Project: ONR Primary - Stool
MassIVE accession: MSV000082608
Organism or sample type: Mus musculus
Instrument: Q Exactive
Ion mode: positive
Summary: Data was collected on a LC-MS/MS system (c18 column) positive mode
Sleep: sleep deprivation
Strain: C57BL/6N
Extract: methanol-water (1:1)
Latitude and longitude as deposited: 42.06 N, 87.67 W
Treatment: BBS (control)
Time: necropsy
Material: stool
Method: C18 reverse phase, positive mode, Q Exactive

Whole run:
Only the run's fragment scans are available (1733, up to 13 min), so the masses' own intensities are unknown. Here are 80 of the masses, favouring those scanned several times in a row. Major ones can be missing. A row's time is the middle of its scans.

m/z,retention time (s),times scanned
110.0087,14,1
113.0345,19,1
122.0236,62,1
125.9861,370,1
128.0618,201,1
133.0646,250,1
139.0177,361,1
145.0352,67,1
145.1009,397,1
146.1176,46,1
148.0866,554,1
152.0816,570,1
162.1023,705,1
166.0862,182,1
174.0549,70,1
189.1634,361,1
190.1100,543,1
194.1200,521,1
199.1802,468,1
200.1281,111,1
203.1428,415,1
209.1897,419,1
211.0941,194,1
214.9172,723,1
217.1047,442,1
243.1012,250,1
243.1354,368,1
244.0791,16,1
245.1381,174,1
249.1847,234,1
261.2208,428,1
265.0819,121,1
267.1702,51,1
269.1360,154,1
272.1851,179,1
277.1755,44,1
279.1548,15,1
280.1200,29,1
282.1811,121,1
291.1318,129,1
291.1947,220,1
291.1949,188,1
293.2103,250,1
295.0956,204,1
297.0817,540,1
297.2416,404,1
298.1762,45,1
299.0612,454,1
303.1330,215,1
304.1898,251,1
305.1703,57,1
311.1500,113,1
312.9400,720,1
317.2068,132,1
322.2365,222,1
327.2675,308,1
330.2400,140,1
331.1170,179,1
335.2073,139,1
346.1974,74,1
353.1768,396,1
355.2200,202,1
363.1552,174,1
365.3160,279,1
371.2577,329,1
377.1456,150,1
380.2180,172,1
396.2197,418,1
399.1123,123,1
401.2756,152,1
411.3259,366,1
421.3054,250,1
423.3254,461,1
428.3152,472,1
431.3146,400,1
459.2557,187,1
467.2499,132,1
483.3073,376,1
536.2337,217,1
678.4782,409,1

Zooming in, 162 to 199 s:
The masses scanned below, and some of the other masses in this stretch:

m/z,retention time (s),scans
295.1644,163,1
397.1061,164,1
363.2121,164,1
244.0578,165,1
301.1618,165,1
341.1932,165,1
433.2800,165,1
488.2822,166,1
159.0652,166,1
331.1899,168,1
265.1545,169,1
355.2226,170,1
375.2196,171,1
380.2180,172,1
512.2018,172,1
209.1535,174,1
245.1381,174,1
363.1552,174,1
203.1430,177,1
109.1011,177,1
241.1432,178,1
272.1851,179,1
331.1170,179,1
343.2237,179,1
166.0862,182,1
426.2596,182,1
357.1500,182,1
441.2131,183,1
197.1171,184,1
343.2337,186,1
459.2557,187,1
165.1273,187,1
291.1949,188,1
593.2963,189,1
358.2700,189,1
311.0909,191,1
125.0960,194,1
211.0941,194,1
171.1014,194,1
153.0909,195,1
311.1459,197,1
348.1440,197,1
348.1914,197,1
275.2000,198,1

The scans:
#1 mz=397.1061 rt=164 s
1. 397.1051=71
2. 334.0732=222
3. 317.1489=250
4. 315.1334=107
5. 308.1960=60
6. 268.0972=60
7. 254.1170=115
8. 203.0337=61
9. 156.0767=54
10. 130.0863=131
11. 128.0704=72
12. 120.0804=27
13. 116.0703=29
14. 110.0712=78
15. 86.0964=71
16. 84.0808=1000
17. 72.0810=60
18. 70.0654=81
Losses from the precursor: SO3 to 317.1489. Tentative formulas, best first: C17H21N2O7S+ 0.51. The first would be C17H20N2O7S as [M+H]+. If C17H21N2O7S+: assigned product ions: 334.0732 C16H16NO5S+, 317.1489 C17H21N2O4+, 315.1334 C17H19N2O4+, 268.0972 C16H14NO3+, 254.1170 C16H16NO2+, 130.0863 C6H12NO2+, 128.0704 C6H10NO2+, 86.0964 C5H12N+, 84.0808 C5H10N+, 72.0810 C4H10N+, 70.0654 C4H8N+.

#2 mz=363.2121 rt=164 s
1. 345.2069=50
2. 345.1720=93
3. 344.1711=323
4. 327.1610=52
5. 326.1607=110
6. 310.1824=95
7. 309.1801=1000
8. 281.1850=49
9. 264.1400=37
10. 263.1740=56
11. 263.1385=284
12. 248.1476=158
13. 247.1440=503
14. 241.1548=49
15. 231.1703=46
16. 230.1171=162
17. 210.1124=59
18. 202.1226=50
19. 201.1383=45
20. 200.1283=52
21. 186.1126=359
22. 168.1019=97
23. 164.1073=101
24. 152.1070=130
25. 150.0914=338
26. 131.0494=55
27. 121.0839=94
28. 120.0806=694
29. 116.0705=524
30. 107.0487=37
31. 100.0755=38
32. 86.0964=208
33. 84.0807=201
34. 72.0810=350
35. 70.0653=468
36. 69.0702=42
Likely formula C16H30N2O7 ([M+H]+, ion C16H31N2O7+). A better scan would help confirm this. Estimated probability 0.85.
Assigned peaks: 309.1801 = C16H25N2O4+ loss of 3 H2O; 281.1850 = C15H25N2O3+; 263.1385 = C14H19N2O3+; 247.1440 = C14H19N2O2+; 241.1548 = C12H21N2O3+; 231.1703 = C11H23N2O3+; 230.1171 = C14H16NO2+; 202.1226 = C13H16NO+; 201.1383 = C13H17N2+; 200.1283 = C10H18NO3+; 186.1126 = C9H16NO3+; 168.1019 = C9H14NO2+; 164.1073 = C10H14NO+; 152.1070 = C9H14NO+; 150.0914 = C9H12NO+; 131.0494 = C9H7O+; 120.0806 = C8H10N+; 116.0705 = C5H10NO2+; 86.0964 = C5H12N+; 84.0807 = C5H10N+; 72.0810 = C4H10N+; 70.0653 = C4H8N+; 69.0702 = C5H9+

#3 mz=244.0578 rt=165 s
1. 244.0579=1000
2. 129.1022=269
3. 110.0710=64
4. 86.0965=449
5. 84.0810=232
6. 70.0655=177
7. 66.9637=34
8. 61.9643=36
Ion formula probably C11H11NNaO4+. This ion alone may not settle the call.

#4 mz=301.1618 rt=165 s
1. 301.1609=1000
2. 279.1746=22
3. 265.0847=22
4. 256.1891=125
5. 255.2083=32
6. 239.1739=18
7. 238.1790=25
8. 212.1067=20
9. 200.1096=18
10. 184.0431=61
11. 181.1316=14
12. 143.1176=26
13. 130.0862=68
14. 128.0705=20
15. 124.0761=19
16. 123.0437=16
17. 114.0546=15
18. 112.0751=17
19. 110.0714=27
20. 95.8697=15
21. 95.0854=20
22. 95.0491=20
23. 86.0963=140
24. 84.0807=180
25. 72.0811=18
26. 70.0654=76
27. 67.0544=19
Fragments with one fitting formula: 143.1176 C7H15N2O+, 130.0862 C6H12NO2+, 128.0705 C6H10NO2+, 114.0546 C5H8NO2+, 110.0714 C5H8N3+, 95.0854 C7H11+, 95.0491 C6H7O+, 86.0963 C5H12N+, 84.0807 C5H10N+, 72.0811 C4H10N+, 70.0654 C4H8N+, 67.0544 C5H7+.

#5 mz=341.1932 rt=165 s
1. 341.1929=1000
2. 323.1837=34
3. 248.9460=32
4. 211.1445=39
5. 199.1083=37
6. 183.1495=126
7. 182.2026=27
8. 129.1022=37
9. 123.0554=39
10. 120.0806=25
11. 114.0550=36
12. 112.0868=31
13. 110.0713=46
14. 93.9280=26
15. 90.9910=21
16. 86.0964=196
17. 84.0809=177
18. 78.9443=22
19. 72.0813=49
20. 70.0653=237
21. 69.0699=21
Losses from the precursor: H2O to 323.1837. Fragments with one fitting formula: 129.1022 C6H13N2O+, 123.0554 C6H7N2O+, 120.0806 C8H10N+, 114.0550 C5H8NO2+, 112.0868 C5H10N3+, 110.0713 C5H8N3+, 86.0964 C5H12N+, 84.0809 C5H10N+, 72.0813 C4H10N+, 70.0653 C4H8N+, 69.0699 C5H9+. Tentative formulas, best first: C14H25N6O4+ 0.10.

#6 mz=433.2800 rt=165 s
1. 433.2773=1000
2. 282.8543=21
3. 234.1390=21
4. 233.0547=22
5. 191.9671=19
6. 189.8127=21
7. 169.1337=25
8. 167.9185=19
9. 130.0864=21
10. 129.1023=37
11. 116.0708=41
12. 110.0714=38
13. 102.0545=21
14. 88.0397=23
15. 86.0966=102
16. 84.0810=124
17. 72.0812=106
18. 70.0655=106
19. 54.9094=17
Fragments with one fitting formula: 169.1337 C9H17N2O+, 130.0864 C6H12NO2+, 129.1023 C6H13N2O+, 116.0708 C5H10NO2+, 110.0714 C5H8N3+, 102.0545 C4H8NO2+, 88.0397 C3H6NO2+, 86.0966 C5H12N+, 84.0810 C5H10N+, 72.0812 C4H10N+, 70.0655 C4H8N+. Tentative formulas, best first: C23H37N4O4+ 0.43.

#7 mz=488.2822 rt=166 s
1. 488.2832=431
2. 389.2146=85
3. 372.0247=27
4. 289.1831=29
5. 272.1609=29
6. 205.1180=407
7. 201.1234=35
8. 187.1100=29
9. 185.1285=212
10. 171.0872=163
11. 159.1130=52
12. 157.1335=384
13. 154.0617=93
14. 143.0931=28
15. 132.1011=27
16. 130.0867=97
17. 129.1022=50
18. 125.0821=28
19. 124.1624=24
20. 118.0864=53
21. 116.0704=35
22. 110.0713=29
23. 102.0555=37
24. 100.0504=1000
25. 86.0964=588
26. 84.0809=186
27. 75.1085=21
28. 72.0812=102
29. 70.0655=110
Fragments with one fitting formula: 171.0872 C6H11N4O2+, 159.1130 C7H15N2O2+, 157.1335 C8H17N2O+, 130.0867 C6H12NO2+, 118.0864 C5H12NO2+, 100.0504 C3H6N3O+, 86.0964 C5H12N+, 84.0809 C5H10N+, 72.0812 C4H10N+, 70.0655 C4H8N+.

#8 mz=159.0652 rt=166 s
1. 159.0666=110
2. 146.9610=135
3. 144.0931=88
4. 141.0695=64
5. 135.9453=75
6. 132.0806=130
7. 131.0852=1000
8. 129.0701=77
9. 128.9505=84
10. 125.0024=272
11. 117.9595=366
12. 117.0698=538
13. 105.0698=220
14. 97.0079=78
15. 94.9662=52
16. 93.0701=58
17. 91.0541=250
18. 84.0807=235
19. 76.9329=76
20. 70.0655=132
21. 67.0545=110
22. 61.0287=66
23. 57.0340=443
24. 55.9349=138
Fragments with one fitting formula: 105.0698 C8H9+, 93.0701 C7H9+, 91.0541 C7H7+, 67.0545 C5H7+, 61.0287 C2H5O2+, 57.0340 C3H5O+.

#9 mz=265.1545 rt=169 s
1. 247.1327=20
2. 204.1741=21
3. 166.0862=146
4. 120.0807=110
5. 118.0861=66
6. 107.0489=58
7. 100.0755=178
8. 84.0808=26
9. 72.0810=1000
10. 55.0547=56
The ion is C14H21N2O3+. Estimated probability 1.00. Likely class: Carboxylic acids and derivatives.
Assigned peaks: 166.0862 = C9H12NO2+ loss of C5H9NO; 120.0807 = C8H10N+; 118.0861 = C5H12NO2+; 107.0489 = C7H7O+; 100.0755 = C5H10NO+; 72.0810 = C4H10N+; 55.0547 = C4H7+

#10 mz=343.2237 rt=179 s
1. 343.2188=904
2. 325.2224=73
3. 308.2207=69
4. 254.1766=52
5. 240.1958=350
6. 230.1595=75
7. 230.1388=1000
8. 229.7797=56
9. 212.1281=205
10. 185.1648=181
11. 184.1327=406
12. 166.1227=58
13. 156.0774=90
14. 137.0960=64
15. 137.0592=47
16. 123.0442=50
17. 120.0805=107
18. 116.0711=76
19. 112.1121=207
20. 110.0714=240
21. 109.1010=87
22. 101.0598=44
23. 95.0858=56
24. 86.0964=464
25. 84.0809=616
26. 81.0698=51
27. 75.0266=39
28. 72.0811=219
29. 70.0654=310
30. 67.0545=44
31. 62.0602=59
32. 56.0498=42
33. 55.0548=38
Fragments with one fitting formula: 166.1227 C10H16NO+, 137.0960 C9H13O+, 120.0805 C8H10N+, 116.0711 C5H10NO2+, 112.1121 C7H14N+, 110.0714 C5H8N3+, 109.1010 C8H13+, 95.0858 C7H11+, 86.0964 C5H12N+, 84.0809 C5H10N+, 81.0698 C6H9+, 72.0811 C4H10N+, 70.0654 C4H8N+, 62.0602 C2H8NO+. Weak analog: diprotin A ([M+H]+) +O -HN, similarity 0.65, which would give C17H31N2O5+.

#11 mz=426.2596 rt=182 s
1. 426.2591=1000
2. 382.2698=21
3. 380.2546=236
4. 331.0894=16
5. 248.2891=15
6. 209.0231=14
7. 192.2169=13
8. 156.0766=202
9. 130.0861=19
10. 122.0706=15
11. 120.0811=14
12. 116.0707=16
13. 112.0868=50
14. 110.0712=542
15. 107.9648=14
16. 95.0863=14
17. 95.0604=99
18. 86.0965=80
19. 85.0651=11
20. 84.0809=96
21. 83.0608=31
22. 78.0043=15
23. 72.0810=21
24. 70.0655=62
C21H36N3O6+ fits the precursor's mass; [M+H]+ of C21H35N3O6. Structure not assigned.
Assigned peaks: 426.2591 = precursor; 380.2546 = C20H34N3O4+ loss of CH2O2; 156.0766 = C6H10N3O2+; 112.0868 = C5H10N3+; 110.0712 = C5H8N3+; 95.0604 = C5H7N2+; 86.0965 = C5H12N+; 84.0809 = C5H10N+; 83.0608 = C4H7N2+; 70.0655 = C4H8N+

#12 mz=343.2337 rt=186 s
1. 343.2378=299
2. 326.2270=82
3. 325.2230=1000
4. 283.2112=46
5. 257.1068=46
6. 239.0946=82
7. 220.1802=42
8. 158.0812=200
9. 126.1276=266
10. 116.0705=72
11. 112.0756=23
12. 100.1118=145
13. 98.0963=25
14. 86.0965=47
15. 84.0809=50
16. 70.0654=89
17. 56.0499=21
Ion C16H31N4O4+; neutral C16H30N4O4, RDBE 4; structure open.
Assigned peaks: 343.2378 = precursor; 325.2230 = C16H29N4O3+ loss of H2O; 220.1802 = C13H22N3+; 158.0812 = C7H12NO3+; 126.1276 = C8H16N+; 116.0705 = C5H10NO2+; 100.1118 = C6H14N+; 86.0965 = C5H12N+; 84.0809 = C5H10N+; 70.0654 = C4H8N+

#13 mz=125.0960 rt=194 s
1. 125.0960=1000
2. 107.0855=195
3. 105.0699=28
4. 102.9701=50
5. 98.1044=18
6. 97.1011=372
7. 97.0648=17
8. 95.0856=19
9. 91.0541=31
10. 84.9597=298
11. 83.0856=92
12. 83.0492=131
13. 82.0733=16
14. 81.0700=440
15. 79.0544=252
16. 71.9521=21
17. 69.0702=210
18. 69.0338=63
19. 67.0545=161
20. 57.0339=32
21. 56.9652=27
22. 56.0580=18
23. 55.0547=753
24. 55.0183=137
The ion is C8H13O+. Estimated probability 1.00.
Assigned peaks: 125.0960 = precursor; 107.0855 = C8H11+ loss of H2O; 97.1011 = C7H13+ loss of CO; 91.0541 = C7H7+; 83.0856 = C6H11+ loss of C2H2O; 83.0492 = C5H7O+ loss of C3H6; 81.0700 = C6H9+ loss of C2H4O; 79.0544 = C6H7+ loss of C2H6O; 69.0702 = C5H9+ loss of C3H4O; 69.0338 = C4H5O+ loss of C4H8; 67.0545 = C5H7+ loss of C3H6O; 57.0339 = C3H5O+ loss of C5H8; 55.0547 = C4H7+ loss of C4H6O; 55.0183 = C3H3O+ loss of C5H10

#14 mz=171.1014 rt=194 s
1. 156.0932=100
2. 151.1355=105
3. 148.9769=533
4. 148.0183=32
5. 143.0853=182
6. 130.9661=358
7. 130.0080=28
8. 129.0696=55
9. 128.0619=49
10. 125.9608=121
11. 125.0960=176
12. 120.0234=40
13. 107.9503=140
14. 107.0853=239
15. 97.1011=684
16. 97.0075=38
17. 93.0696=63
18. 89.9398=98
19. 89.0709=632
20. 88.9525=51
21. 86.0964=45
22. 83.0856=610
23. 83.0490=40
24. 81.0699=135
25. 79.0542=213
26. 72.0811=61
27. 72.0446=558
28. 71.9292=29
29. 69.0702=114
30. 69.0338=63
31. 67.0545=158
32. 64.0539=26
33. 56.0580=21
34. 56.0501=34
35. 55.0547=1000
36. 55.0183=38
The ion is C9H15O3+. Estimated probability 1.00.
Assigned peaks: 125.0960 = C8H13O+ loss of CH2O2; 107.0853 = C8H11+ loss of CH2O2 + H2O; 97.1011 = C7H13+ loss of C2H2O3; 93.0696 = C7H9+ loss of C2H6O3; 83.0856 = C6H11+ loss of C3H4O3; 81.0699 = C6H9+ loss of C3H6O3; 79.0542 = C6H7+ loss of C3H8O3; 69.0702 = C5H9+; 69.0338 = C4H5O+; 67.0545 = C5H7+; 55.0547 = C4H7+

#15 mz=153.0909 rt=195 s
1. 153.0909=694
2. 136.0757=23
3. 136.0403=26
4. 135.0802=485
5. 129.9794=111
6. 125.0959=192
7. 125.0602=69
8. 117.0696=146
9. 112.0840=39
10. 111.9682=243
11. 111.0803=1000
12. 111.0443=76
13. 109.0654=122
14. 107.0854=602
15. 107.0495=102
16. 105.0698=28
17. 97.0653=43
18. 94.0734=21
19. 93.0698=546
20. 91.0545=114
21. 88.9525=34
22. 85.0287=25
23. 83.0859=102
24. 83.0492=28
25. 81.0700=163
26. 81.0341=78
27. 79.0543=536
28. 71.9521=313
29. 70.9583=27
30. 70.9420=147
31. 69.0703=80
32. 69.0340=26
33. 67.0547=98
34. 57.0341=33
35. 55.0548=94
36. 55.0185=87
The ion is C9H13O2+. Estimated probability 1.00.
Assigned peaks: 153.0909 = precursor; 135.0802 = C9H11O+ loss of H2O; 125.0959 = C8H13O+ loss of CO; 125.0602 = C7H9O2+ loss of C2H4; 117.0696 = C9H9+ loss of 2 H2O; 111.0803 = C7H11O+ loss of C2H2O; 111.0443 = C6H7O2+ loss of C3H6; 109.0654 = C7H9O+ loss of C2H4O; 107.0854 = C8H11+ loss of CH2O2; 107.0495 = C7H7O+ loss of C2H6O; 97.0653 = C6H9O+ loss of C3H4O; 93.0698 = C7H9+ loss of C2H4O2; 91.0545 = C7H7+ loss of C2H6O2; 83.0859 = C6H11+ loss of C3H2O2; 81.0700 = C6H9+ loss of C3H4O2; 81.0341 = C5H5O+ loss of C4H8O; 79.0543 = C6H7+ loss of C3H6O2; 69.0703 = C5H9+ loss of C4H4O2; 67.0547 = C5H7+ loss of C4H6O2; 55.0548 = C4H7+ loss of C5H6O2; 55.0185 = C3H3O+ loss of C6H10O

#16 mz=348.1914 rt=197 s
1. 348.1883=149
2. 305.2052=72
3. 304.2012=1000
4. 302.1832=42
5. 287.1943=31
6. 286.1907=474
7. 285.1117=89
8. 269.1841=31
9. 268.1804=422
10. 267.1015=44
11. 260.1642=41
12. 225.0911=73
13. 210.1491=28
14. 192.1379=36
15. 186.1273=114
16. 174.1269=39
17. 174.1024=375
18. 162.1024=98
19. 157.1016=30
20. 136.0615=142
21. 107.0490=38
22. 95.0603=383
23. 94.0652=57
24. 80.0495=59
Ion C18H26N3O4+; neutral C18H25N3O4, RDBE 8; structure open.
Assigned peaks: 348.1883 = precursor; 304.2012 = C17H26N3O2+ loss of CO2; 286.1907 = C17H24N3O+ loss of CH2O3; 268.1804 = C17H22N3+ loss of CH4O4; 260.1642 = C16H22NO2+ loss of C2H4N2O2; 225.0911 = C15H13O2+; 186.1273 = C13H16N+; 174.1024 = C10H12N3+; 162.1024 = C9H12N3+; 95.0603 = C5H7N2+; 94.0652 = C6H8N+; 80.0495 = C5H6N+

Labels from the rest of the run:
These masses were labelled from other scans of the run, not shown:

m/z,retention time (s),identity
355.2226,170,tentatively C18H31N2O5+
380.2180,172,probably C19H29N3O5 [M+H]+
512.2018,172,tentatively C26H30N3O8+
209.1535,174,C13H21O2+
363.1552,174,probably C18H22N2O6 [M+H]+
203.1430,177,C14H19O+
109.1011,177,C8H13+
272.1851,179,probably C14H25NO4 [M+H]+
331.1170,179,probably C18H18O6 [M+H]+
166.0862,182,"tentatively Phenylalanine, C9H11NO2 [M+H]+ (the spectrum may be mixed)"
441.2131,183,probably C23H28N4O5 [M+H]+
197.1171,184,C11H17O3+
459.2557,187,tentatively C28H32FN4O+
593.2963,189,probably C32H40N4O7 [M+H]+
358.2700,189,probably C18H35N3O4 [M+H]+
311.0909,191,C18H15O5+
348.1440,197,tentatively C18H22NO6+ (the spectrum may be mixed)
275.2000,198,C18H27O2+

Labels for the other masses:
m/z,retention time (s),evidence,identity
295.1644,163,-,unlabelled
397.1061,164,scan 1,unlabelled
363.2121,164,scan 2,probably C16H30N2O7 [M+H]+
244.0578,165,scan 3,tentatively C11H11NNaO4+
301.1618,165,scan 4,unlabelled
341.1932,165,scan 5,unlabelled
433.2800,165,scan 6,unlabelled
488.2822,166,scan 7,unlabelled
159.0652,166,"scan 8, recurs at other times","unlabelled (perhaps background, or a peak's tail)"
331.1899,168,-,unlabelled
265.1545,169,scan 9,C14H21N2O3+
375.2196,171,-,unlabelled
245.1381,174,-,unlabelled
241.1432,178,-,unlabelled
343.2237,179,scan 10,unlabelled
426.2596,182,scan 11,probably C21H35N3O6 [M+H]+
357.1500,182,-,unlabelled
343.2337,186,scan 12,C16H31N4O4+
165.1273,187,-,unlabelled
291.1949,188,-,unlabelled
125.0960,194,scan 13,C8H13O+
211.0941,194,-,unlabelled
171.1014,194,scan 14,C9H15O3+
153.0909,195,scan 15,C9H13O2+
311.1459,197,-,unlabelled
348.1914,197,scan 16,C18H26N3O4+